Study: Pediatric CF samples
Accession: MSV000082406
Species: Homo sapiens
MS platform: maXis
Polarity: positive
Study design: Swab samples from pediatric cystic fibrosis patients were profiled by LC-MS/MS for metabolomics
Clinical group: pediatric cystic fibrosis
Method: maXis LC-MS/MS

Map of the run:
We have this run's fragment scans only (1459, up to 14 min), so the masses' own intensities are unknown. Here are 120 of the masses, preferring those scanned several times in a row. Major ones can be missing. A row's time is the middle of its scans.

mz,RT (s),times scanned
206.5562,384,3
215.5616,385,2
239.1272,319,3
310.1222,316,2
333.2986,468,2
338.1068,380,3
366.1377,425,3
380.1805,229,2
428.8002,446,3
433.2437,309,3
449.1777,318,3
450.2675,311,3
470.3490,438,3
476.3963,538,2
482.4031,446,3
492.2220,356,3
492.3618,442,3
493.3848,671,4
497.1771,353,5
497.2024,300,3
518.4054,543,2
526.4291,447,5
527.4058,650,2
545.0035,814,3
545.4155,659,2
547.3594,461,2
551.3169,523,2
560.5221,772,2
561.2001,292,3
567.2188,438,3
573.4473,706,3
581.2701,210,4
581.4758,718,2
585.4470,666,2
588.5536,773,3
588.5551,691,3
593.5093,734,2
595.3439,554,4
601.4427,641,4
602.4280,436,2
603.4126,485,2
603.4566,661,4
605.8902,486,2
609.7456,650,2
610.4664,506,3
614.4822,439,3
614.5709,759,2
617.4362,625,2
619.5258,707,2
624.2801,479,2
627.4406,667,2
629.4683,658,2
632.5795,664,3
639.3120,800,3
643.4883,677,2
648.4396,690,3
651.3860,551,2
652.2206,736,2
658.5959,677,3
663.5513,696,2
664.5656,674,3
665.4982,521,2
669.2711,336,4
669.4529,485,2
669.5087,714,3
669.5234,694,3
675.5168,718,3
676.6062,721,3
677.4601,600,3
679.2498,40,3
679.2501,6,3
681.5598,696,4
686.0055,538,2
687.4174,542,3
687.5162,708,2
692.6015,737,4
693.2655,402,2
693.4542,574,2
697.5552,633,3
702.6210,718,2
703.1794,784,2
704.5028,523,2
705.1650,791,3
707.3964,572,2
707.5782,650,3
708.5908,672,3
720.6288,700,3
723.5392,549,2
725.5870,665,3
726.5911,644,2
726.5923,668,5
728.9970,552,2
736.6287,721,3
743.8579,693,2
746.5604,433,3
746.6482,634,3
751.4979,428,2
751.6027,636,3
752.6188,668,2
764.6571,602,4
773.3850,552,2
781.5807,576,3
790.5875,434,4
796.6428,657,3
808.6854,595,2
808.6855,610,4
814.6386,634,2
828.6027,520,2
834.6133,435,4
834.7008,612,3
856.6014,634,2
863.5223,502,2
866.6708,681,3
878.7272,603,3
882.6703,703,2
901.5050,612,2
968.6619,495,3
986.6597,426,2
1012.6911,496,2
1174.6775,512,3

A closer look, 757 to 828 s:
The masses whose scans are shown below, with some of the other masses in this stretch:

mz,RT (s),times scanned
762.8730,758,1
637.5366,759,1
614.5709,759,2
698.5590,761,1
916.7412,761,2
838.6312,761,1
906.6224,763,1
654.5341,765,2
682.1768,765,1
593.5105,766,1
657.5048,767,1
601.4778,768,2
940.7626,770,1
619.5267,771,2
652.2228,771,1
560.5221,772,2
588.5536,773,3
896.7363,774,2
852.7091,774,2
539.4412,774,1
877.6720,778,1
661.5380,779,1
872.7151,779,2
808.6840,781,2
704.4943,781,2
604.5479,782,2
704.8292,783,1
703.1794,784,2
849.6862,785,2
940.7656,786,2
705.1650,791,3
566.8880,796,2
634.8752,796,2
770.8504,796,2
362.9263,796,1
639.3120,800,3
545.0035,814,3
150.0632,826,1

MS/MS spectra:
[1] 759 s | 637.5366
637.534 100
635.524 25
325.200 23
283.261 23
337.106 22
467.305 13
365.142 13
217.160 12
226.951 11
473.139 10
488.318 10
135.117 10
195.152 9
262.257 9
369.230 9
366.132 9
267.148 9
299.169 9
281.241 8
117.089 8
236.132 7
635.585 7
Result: Small ions: 135.117 C10H15+. No formula scored well. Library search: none.

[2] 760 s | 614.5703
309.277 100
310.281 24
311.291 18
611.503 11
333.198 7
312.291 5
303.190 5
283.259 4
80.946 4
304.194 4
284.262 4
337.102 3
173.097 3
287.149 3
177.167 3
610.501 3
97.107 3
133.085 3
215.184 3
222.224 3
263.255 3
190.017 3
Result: Ion C37H76NO5+, likely [M+NH4]+ of C37H72O5; structure open. A better scan would help confirm this.
Peak formulas, by exact mass: 309.277 C20H37O2+

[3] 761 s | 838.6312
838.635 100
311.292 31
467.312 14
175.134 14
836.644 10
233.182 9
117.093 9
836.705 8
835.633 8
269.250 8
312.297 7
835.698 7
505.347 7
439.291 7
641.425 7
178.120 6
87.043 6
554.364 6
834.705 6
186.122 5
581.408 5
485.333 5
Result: Best ion formula, uncertain: C46H89NNaO10+. Another ion of the same compound would help confirm this.

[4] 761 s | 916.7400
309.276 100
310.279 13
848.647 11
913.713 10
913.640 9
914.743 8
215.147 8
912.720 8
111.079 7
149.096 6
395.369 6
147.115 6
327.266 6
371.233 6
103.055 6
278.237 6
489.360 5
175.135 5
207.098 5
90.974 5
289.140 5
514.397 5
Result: Best ion formula, uncertain: C59H98NO6+. A better scan would help confirm this.

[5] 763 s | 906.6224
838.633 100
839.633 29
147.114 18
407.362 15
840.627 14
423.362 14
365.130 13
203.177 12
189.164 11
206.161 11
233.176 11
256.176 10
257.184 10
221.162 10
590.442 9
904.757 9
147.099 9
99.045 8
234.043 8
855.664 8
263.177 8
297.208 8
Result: No formula scored well. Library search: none.

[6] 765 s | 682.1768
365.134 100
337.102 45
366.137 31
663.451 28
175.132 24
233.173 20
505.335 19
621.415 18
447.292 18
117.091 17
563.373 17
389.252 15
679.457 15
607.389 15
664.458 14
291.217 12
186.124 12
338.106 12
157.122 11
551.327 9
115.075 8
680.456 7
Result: Small ions: 157.122 C9H17O2+, 117.091 C6H13O2+. No formula scored well. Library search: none.

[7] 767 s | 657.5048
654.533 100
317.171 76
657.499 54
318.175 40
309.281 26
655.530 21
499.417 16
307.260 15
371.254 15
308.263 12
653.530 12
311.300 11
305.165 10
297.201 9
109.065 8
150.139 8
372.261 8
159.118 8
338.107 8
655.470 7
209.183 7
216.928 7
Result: Small ions: 109.065 C7H9O+. No formula scored well. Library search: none.

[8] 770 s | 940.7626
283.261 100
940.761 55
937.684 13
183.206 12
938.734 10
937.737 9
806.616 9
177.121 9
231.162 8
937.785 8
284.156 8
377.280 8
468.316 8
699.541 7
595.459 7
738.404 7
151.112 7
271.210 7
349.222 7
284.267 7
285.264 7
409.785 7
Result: Small ions: 151.112 C10H15O+. No formula scored well. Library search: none.

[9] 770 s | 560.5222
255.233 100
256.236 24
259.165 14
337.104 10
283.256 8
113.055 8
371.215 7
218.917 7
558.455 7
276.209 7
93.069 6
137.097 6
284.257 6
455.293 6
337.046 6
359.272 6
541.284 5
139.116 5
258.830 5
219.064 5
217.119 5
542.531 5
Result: Best ion formula, uncertain: C33H70NO5+. A better scan would help confirm this.

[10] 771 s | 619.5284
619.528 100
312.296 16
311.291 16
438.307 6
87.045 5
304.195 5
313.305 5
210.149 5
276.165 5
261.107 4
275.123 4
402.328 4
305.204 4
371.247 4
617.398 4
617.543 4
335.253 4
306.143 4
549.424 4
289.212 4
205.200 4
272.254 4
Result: Best ion formula, uncertain: C39H71O5+. A better scan would help confirm this.

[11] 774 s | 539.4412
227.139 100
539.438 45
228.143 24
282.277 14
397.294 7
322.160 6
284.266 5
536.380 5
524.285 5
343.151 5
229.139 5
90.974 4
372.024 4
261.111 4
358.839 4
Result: Candidate ion formulas, none certain: C31H59N2O5+ 0.15. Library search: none.

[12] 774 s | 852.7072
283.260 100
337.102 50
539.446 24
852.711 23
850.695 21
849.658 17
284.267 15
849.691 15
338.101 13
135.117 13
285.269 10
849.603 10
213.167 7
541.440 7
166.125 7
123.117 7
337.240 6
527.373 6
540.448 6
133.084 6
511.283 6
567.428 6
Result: Small ions: 135.117 C10H15+, 123.117 C9H15+. No formula scored well. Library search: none.

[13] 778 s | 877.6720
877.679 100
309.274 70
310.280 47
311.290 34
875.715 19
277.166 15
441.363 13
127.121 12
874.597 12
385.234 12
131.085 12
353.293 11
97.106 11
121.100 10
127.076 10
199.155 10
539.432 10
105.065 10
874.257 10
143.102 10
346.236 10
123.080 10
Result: Small ions: 131.085 C10H11+, 127.076 C7H11O2+, 123.080 C8H11O+, 105.065 C3H9N2O2+. No formula scored well. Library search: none.

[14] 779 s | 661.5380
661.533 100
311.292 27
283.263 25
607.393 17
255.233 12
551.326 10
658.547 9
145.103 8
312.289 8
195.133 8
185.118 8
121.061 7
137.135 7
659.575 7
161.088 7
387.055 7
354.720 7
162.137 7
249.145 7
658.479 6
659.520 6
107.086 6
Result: No formula scored well. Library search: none.

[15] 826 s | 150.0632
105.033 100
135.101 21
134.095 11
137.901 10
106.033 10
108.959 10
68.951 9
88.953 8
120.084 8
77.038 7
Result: No formula scored well. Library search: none.

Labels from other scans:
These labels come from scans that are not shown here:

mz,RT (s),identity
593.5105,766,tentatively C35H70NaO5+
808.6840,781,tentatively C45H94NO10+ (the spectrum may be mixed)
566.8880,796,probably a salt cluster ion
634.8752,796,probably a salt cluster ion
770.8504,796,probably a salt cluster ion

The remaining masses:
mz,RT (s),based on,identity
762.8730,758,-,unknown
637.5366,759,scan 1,unknown
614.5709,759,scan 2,probably C37H72O5 [M+NH4]+
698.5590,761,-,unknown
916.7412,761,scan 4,tentatively C59H98NO6+
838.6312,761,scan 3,tentatively C46H89NNaO10+
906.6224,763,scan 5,unknown
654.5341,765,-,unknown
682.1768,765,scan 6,unknown
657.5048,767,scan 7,unknown
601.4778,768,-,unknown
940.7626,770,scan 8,unknown
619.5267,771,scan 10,tentatively C39H71O5+
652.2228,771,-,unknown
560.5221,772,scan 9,tentatively C33H70NO5+
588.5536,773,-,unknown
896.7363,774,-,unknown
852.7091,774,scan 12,unknown
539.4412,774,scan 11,unknown
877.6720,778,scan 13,unknown
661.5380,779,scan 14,unknown
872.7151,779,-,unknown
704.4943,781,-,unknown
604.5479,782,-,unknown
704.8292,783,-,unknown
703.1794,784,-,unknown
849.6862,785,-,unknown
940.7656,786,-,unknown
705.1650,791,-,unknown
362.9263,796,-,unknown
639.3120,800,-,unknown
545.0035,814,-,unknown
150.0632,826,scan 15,unknown